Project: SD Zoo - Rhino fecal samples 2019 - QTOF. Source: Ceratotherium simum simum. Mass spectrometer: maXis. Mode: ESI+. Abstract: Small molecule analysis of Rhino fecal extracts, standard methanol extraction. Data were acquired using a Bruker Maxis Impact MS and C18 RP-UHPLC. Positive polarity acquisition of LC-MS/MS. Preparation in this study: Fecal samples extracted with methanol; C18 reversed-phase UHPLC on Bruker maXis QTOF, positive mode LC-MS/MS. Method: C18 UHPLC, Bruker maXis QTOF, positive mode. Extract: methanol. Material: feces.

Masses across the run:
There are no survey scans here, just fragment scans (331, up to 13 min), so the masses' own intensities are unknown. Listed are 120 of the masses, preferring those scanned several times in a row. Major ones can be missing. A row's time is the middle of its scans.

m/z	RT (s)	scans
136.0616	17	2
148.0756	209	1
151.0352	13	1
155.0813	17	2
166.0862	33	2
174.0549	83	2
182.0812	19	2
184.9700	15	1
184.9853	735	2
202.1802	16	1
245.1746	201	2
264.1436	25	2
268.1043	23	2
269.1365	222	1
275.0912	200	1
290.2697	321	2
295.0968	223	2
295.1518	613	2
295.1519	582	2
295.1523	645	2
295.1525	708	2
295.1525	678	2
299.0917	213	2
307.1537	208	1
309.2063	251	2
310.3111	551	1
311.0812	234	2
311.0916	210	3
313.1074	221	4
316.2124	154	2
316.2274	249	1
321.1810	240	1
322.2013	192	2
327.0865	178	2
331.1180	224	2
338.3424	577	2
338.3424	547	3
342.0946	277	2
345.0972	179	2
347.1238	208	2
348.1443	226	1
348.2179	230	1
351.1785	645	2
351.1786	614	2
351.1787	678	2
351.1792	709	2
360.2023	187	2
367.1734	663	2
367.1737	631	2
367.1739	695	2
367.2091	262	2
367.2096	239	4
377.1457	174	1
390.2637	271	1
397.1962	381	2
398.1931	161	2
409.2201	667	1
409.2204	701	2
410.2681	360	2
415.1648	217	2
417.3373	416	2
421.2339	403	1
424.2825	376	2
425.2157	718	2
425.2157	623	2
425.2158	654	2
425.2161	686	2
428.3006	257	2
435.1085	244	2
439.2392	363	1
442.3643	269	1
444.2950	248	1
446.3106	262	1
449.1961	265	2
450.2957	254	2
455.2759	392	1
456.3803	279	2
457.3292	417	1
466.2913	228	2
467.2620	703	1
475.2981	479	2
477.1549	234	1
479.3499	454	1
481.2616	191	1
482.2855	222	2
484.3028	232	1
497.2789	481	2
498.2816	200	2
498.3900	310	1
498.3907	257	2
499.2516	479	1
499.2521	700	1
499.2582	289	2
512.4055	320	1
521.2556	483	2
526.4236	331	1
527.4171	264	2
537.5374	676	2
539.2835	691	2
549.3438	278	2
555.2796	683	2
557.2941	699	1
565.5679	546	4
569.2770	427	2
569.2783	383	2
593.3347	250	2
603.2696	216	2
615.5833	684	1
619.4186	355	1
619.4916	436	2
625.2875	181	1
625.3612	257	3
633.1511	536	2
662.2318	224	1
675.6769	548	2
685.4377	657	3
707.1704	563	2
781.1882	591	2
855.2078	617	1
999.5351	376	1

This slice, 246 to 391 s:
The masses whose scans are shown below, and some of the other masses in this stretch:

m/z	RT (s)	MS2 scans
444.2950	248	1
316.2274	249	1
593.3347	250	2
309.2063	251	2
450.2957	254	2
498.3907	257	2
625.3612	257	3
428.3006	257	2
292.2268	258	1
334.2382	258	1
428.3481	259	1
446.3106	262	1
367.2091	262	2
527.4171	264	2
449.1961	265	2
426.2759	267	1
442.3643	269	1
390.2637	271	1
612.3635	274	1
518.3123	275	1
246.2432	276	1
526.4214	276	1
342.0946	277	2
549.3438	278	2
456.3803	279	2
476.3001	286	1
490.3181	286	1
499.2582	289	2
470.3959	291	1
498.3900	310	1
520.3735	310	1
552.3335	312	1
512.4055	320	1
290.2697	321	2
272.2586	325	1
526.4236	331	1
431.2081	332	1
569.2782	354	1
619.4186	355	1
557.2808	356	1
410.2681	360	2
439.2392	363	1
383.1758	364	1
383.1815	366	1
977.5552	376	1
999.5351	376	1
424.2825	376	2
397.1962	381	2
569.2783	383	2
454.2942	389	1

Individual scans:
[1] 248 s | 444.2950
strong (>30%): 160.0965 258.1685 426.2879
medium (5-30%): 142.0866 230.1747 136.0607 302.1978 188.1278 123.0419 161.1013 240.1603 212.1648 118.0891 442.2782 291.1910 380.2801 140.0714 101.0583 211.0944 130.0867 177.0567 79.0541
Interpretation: Ion formula C23H42NO7+; adduct and structure open. This scan alone may not settle the call.
Peak formulas, by exact mass: 79.0541: C6H7+; 101.0583: C5H9O2+; 130.0867: C6H12NO2+; 136.0607: C4H10NO4+; 140.0714: C7H10NO2+; 142.0866: C7H12NO2+; 160.0965: C7H14NO3+; 188.1278: C9H18NO3+; 211.0944: C11H15O4+; 212.1648: C12H22NO2+; 230.1747: C12H24NO3+; 240.1603: C13H22NO3+; 258.1685: C13H24NO4+; 302.1978: C15H28NO5+; 380.2801: C22H38NO4+; 426.2879: C23H40NO6+

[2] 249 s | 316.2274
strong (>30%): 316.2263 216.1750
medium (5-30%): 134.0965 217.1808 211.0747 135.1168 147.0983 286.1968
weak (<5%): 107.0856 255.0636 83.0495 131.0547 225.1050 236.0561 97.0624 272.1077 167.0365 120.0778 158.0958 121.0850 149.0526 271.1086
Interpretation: Tentative composition C20H30NO2+.
Peak formulas, by exact mass: 83.0495: C5H7O+; 107.0856: C8H11+; 134.0965: C9H12N+; 135.1168: C10H15+; 158.0958: C11H12N+; 216.1750: C15H22N+; 316.2263: C20H30NO2+ precursor

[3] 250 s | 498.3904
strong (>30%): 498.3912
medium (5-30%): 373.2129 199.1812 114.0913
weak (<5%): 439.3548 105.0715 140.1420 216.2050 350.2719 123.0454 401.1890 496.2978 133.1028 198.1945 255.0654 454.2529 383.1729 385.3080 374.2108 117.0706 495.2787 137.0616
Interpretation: Low-mass fragments fit 140.1420 C9H18N+, 117.0706 C9H9+.

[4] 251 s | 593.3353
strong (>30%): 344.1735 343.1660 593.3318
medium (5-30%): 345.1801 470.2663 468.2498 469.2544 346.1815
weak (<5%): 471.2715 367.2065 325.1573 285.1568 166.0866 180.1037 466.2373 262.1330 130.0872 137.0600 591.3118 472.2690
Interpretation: C33H45N4O6+; most likely C33H44N4O6 as [M+H]+. No structure assigned. Likely class: Tetrapyrroles and derivatives.
Peak formulas, by exact mass: 344.1735: C22H22N3O+; 345.1801: C19H25N2O4+; 469.2544: C28H37O6+; 593.3318: C33H45N4O6+ precursor
Possible structures for C33H44N4O6 [M+H]+ (probability): CCC1=C(C)C(=O)NC1CC1=NC(=Cc2[nH]c(CC3NC(=O)C(CC)C3C)c(C)c2CCC(=O)O)C(CCC(=O)O)=C1C (in silico) (0.12); CCC=C(C)C(Cc1[nH]c(C=C2N=C(CC3NC(=O)C(C)=C3CC)C(C)=C2CCC(=O)O)c(CCC(=O)O)c1C)NC=O (0.04); not listed (0.84)

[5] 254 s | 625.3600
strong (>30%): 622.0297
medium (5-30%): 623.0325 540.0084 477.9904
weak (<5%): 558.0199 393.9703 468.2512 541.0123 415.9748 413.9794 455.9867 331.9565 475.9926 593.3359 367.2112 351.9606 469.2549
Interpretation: Ion formula C34H49N4O7+; adduct and structure open. This scan alone may not settle the call. Much of the strong signal is not assigned to this ion.

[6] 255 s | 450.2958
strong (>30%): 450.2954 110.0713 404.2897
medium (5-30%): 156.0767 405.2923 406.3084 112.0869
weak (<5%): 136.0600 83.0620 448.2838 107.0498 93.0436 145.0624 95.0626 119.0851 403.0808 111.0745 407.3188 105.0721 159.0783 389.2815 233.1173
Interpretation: C24H40N3O5+; most likely C24H39N3O5 as [M+H]+. No structure assigned.
Peak formulas, by exact mass: 93.0436: C5H5N2+; 107.0498: C7H7O+; 110.0713: C5H8N3+; 112.0869: C5H10N3+; 119.0851: C9H11+; 136.0600: C4H10NO4+; 156.0767: C6H10N3O2+; 233.1173: C14H17O3+; 389.2815: C23H37N2O3+; 404.2897: C23H38N3O3+; 406.3084: C23H40N3O3+; 450.2954: C24H40N3O5+ precursor

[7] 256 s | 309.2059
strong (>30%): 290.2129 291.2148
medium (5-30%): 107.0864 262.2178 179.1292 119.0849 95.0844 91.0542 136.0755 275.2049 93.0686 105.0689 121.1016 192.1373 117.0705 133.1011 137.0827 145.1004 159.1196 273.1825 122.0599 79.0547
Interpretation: Tentative composition C18H29O4+. This ion alone may not settle the call.

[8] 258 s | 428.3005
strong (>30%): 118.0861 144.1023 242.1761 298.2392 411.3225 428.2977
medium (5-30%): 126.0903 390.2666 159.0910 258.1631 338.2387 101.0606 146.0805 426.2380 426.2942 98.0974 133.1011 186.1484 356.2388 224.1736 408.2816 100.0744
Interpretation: Tentative composition C23H42NO6+.
Peak formulas, by exact mass: 98.0974: C6H12N+; 100.0744: C5H10NO+; 101.0606: C5H9O2+; 118.0861: C5H12NO2+; 126.0903: C7H12NO+; 133.1011: C10H13+; 144.1023: C7H14NO2+; 146.0805: C6H12NO3+; 186.1484: C10H20NO2+; 242.1761: C13H24NO3+; 298.2392: C17H32NO3+

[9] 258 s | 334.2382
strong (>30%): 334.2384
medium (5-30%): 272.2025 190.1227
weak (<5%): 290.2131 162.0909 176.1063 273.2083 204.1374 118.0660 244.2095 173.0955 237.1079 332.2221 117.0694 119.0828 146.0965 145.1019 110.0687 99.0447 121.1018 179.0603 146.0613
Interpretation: Tentative composition C20H32NO3+.
Peak formulas, by exact mass: 99.0447: C5H7O2+; 117.0694: C9H9+; 118.0660: C8H8N+; 121.1018: C9H13+; 145.1019: C11H13+; 146.0613: C9H8NO+; 146.0965: C10H12N+; 162.0909: C10H12NO+; 173.0955: C12H13O+; 176.1063: C11H14NO+; 190.1227: C12H16NO+; 204.1374: C13H18NO+; 272.2025: C18H26NO+; 290.2131: C18H28NO2+; 334.2384: C20H32NO3+ precursor

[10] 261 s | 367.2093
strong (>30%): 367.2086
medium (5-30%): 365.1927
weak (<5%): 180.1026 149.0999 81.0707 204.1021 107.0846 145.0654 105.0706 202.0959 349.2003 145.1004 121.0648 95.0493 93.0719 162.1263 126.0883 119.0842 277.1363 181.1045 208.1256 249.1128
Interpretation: Tentative composition C18H32NaO6+. This scan alone may not settle the call.

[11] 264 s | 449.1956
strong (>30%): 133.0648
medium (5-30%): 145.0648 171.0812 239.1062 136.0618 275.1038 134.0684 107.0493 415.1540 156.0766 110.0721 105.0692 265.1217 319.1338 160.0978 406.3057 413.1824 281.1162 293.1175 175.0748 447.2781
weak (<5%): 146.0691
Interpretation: C27H29O6+; most likely C27H28O6 as [M+H]+. No structure assigned.
Peak formulas, by exact mass: 105.0692: C8H9+; 107.0493: C7H7O+; 133.0648: C9H9O+; 145.0648: C10H9O+; 171.0812: C12H11O+; 175.0748: C11H11O2+; 239.1062: C16H15O2+; 265.1217: C18H17O2+; 281.1162: C18H17O3+; 293.1175: C19H17O3+; 319.1338: C21H19O3+; 415.1540: C26H23O5+

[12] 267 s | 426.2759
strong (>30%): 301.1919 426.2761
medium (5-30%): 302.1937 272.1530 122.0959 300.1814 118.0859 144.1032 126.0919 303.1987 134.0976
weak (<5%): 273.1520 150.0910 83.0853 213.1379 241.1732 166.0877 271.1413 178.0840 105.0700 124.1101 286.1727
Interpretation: Tentative composition C25H36N3O3+.
Peak formulas, by exact mass: 118.0859: C5H12NO2+; 122.0959: C8H12N+; 126.0919: C7H12NO+; 134.0976: C9H12N+; 301.1919: C18H25N2O2+; 426.2761: C25H36N3O3+ precursor

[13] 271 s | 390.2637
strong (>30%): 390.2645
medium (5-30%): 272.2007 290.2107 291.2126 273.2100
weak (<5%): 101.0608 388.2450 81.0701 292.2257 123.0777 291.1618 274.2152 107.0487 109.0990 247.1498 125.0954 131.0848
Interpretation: C23H36NO4+; most likely C23H35NO4 as [M+H]+. No structure assigned.
Peak formulas, by exact mass: 81.0701: C6H9+; 101.0608: C5H9O2+; 107.0487: C7H7O+; 125.0954: C8H13O+; 131.0848: C10H11+; 272.2007: C18H26NO+; 290.2107: C18H28NO2+; 292.2257: C18H30NO2+; 390.2645: C23H36NO4+ precursor

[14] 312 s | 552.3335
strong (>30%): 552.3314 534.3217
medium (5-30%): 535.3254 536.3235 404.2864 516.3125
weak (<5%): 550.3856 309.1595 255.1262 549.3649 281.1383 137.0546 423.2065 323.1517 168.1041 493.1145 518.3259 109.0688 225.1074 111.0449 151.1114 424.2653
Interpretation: Tentative composition C33H46NO6+.
Peak formulas, by exact mass: 111.0449: C6H7O2+; 151.1114: C10H15O+; 281.1383: C15H21O5+; 516.3125: C33H42NO4+; 534.3217: C33H44NO5+; 552.3314: C33H46NO6+ precursor

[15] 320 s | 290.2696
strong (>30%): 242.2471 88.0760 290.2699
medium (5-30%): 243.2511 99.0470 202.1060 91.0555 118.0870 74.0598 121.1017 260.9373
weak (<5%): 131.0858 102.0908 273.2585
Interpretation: Tentative composition C16H36NO3+.
Peak formulas, by exact mass: 74.0598: C3H8NO+; 88.0760: C4H10NO+; 91.0555: C7H7+; 102.0908: C5H12NO+; 118.0870: C5H12NO2+; 121.1017: C9H13+; 242.2471: C15H32NO+; 290.2699: C16H36NO3+ precursor
Possible structures for C16H36NO3 [M]+ (probability): dodecyl-hydroxy-bis(2-hydroxyethyl)azanium, CCCCCCCCCCCC[N+](O)(CCO)CCO (0.43); not listed (0.57)

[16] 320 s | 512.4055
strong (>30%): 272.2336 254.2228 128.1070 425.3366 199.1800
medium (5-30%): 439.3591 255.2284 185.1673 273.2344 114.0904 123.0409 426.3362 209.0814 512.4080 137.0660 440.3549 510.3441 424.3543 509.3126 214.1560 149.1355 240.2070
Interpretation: C28H54N3O5+; most likely C28H53N3O5 as [M+H]+. No structure assigned.
Peak formulas, by exact mass: 114.0904: C6H12NO+; 123.0409: C2H7N2O4+; 128.1070: C7H14NO+; 199.1800: C11H23N2O+; 209.0814: C11H13O4+; 240.2070: C13H26N3O+; 254.2228: C14H28N3O+; 272.2336: C14H30N3O2+; 424.3543: C24H46N3O3+; 425.3366: C24H45N2O4+; 512.4080: C28H54N3O5+ precursor

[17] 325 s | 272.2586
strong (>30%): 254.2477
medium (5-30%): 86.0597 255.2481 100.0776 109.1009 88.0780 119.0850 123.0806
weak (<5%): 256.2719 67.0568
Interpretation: C16H34NO2+; most likely C16H33NO2 as [M+H]+. No structure assigned.
Peak formulas, by exact mass: 86.0597: C4H8NO+; 109.1009: C8H13+; 119.0850: C9H11+; 123.0806: C8H11O+; 254.2477: C16H32NO+
Possible structures for C16H33NO2 [M+H]+ (probability): CCCCCCCCCCCCN1CCOC(O)C1 (in silico) (0.11); not listed (0.89)

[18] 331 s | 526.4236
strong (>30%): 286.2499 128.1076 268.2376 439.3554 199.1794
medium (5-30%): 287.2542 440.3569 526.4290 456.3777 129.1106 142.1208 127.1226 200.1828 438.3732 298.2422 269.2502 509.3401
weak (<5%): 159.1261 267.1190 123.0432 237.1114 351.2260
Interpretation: C29H56N3O5+; most likely C29H55N3O5 as [M+H]+. No structure assigned.
Peak formulas, by exact mass: 123.0432: C7H7O2+; 127.1226: C7H15N2+; 128.1076: C7H14NO+; 199.1794: C11H23N2O+; 237.1114: C13H17O4+; 268.2376: C15H30N3O+; 456.3777: C25H50N3O4+

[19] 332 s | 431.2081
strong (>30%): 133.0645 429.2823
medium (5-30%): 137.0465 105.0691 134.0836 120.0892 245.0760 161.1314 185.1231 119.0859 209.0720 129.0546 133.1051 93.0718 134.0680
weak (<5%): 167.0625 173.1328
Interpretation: Tentative composition C24H31O7+. This scan alone may not settle the call.
Peak formulas, by exact mass: 105.0691: C8H9+; 119.0859: C9H11+; 129.0546: C6H9O3+; 133.0645: C9H9O+; 161.1314: C12H17+; 173.1328: C13H17+

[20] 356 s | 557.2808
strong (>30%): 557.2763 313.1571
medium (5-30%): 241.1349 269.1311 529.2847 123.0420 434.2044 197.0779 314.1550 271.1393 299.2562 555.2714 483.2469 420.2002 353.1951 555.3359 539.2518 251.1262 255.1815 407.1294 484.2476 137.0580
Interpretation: C32H37N4O5+; most likely C32H36N4O5 as [M+H]+. No structure assigned. This scan alone may not settle the call.
Peak formulas, by exact mass: 241.1349: C15H17N2O+; 255.1815: C12H23N4O2+; 269.1311: C21H17+; 271.1393: C11H19N4O4+; 314.1550: C22H20NO+; 353.1951: C20H25N4O2+; 434.2044: C25H28N3O4+; 484.2476: C31H34NO4+; 529.2847: C31H37N4O4+

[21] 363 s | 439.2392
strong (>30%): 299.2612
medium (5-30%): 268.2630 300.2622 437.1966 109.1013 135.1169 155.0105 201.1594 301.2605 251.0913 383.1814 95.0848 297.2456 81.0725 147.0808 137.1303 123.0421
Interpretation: Low-mass fragments fit 135.1169 C10H15+, 109.1013 C8H13+.

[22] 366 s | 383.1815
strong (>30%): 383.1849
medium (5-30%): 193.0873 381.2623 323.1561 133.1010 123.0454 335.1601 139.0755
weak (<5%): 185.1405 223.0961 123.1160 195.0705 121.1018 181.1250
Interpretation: C21H28NaO5+; most likely C21H28O5 as [M+Na]+. No structure assigned. This scan alone may not settle the call.
Peak formulas, by exact mass: 121.1018: C9H13+; 123.1160: C9H15+; 133.1010: C10H13+; 139.0755: C8H11O2+; 193.0873: C11H13O3+; 223.0961: C12H15O4+; 335.1601: C20H24NaO3+; 383.1849: C21H28NaO5+ precursor

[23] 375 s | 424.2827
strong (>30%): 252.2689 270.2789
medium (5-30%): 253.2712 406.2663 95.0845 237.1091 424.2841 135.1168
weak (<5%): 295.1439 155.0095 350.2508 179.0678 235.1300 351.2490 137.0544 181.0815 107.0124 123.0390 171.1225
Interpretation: Likely the lipid LPE O-15:1 (C20H42NO6P, [M+H]+).
Peak formulas, by exact mass: 95.0845: C7H11+; 135.1168: C10H15+; 252.2689: C17H34N+; 270.2789: C17H36NO+; 424.2841: C20H43NO6P+ precursor

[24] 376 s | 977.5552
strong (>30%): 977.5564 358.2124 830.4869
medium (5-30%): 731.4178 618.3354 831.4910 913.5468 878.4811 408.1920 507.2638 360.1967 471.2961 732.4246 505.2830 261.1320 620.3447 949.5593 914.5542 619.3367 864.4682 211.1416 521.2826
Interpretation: Tentatively Cyclolinopeptide E, CCC(C)C1NC(=O)C(Cc2ccccc2)NC(=O)C(C(C)CC)NC(=O)C2CCCN2C(=O)C(Cc2ccccc2)NC(=O)C(C(C)C)NC(=O)C(C(C)CC)NC(=O)C(CC[S+](C)[O-])NC1=O or a related isomer (C51H76N8O9S, [M+H]+). Likely class: Carboxylic acids and derivatives.
Peak formulas, by exact mass: 878.4811: C46H68N7O8S+; 949.5593: C50H77N8O8S+; 977.5564: C51H77N8O9S+ precursor

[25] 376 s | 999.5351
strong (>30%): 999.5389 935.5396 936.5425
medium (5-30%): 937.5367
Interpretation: Appears at about the same time as scan 24, and together they fit one molecule, C51H76N8O9S, as [M+H]+ there and [M+Na]+ here. So this ion is probably C51H76N8NaO9S+.

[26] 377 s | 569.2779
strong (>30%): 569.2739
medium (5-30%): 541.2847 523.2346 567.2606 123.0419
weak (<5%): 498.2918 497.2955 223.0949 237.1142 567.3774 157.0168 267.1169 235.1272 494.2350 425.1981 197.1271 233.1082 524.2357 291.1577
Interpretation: Tentative composition C33H37N4O5+. This scan alone may not settle the call.
Peak formulas, by exact mass: 197.1271: C10H17N2O2+; 233.1082: C16H13N2+; 235.1272: C9H19N2O5+; 237.1142: C14H13N4+; 267.1169: C21H15+; 494.2350: C32H32NO4+; 523.2346: C31H31N4O4+; 541.2847: C32H37N4O4+; 569.2739: C33H37N4O5+ precursor
Possible structures for C33H36N4O5 [M+H]+ (probability): C=CC1C2=Cc3[nH]c(c(CCC(=O)O)c3C)C=c3[nH]c(c(C)c3CCC(=O)O)=Cc3[nH]c(c(=CO)c3C)=CC(=C1C)N2 (0.15); C=Cc1c2[nH]c(c1C)C=C1NC(Cc3[nH]c(c(CCC(=O)O)c3C)C=c3[nH]c(c(C)c3CCC(=O)O)=C2)C(C)=C1C=O (0.06); CCC1(C)C(=O)c2cc3[nH]c(cc4nc(c5c6[nH]c(cc1n2)c(C)c6C(=O)C5)C(CCC(=O)OC)C4C)c(C)c3CO (0.03); C=Cc1c2[nH]c(c1C)C=c1[nH]c(c(CCC(=O)O)c1C)=Cc1[nH]c(c(C)c1CCC(=O)O)C=c1[nH]c(c(C)c1CO)=C2 (0.03); C=CC1=C(C)C2NC1=Cc1[nH]c(c(CCC(=O)O)c1C)C=c1[nH]c(c(C)c1CCC(=O)O)=Cc1[nH]c(c(C=C)c1C)O2 (0.03); not listed (0.70)

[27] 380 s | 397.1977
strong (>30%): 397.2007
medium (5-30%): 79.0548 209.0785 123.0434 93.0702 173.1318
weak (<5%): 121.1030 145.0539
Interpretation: Tentative composition C22H30NaO5+. This scan alone may not settle the call.
Peak formulas, by exact mass: 79.0548: C6H7+; 93.0702: C7H9+; 123.0434: C7H7O2+; 173.1318: C13H17+; 209.0785: C9H14NaO4+; 397.2007: C22H30NaO5+ precursor

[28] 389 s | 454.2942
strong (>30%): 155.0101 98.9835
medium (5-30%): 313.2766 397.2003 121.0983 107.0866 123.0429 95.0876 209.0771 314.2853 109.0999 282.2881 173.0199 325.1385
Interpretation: Ion formula C21H45NO7P+; adduct and structure open. This scan alone may not settle the call.
Peak formulas, by exact mass: 98.9835: H4O4P+; 107.0866: C8H11+; 109.0999: C8H13+; 123.0429: C7H7O2+; 155.0101: C3H8O5P+; 173.0199: C3H10O6P+; 325.1385: C13H26O7P+

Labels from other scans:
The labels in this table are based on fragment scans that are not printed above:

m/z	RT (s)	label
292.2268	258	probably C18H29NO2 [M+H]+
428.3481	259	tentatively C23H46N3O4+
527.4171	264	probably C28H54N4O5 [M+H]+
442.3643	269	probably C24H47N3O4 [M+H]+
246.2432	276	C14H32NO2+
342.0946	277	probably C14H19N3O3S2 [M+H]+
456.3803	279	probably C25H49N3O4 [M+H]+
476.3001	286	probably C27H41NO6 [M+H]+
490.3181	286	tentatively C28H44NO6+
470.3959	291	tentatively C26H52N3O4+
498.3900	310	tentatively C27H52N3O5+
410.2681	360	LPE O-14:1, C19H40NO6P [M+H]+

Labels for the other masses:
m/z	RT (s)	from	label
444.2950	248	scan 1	probably C23H42NO7+
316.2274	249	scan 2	tentatively C20H30NO2+
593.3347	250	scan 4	probably C33H44N4O6 [M+H]+
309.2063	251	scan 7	tentatively C18H29O4+
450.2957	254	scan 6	probably C24H39N3O5 [M+H]+
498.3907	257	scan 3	unknown
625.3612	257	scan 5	probably C34H49N4O7+ (the spectrum may be mixed)
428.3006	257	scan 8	tentatively C23H42NO6+
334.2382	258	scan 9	tentatively C20H32NO3+
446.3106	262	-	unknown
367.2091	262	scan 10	tentatively C18H32NaO6+
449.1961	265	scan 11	probably C27H28O6 [M+H]+
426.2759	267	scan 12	tentatively C25H36N3O3+
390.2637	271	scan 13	probably C23H35NO4 [M+H]+
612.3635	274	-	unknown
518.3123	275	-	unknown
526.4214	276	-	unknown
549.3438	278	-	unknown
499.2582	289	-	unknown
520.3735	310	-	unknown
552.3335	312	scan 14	tentatively C33H46NO6+
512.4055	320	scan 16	probably C28H53N3O5 [M+H]+
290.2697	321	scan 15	tentatively C16H36NO3+
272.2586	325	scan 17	probably C16H33NO2 [M+H]+
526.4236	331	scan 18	probably C29H55N3O5 [M+H]+
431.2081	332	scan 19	tentatively C24H31O7+
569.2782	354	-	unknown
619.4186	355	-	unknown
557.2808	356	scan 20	probably C32H36N4O5 [M+H]+
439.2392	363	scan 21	unknown
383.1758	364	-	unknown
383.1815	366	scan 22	probably C21H28O5 [M+Na]+
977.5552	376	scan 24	tentatively Cyclolinopeptide E or an isomer, C51H76N8O9S [M+H]+
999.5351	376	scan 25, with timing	probably [M+Na]+ of the molecule that gives 977.5552 (tentatively Cyclolinopeptide E or an isomer)
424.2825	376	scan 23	likely LPE O-15:1, C20H42NO6P [M+H]+
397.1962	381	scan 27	tentatively C22H30NaO5+
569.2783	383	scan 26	tentatively C33H37N4O5+
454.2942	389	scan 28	probably C21H45NO7P+

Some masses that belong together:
- At 376 s, 2 masses probably come from one molecule, tentatively Cyclolinopeptide E or an isomer (C51H76N8O9S): 977.5552 [M+H]+ and 999.5351 [M+Na]+.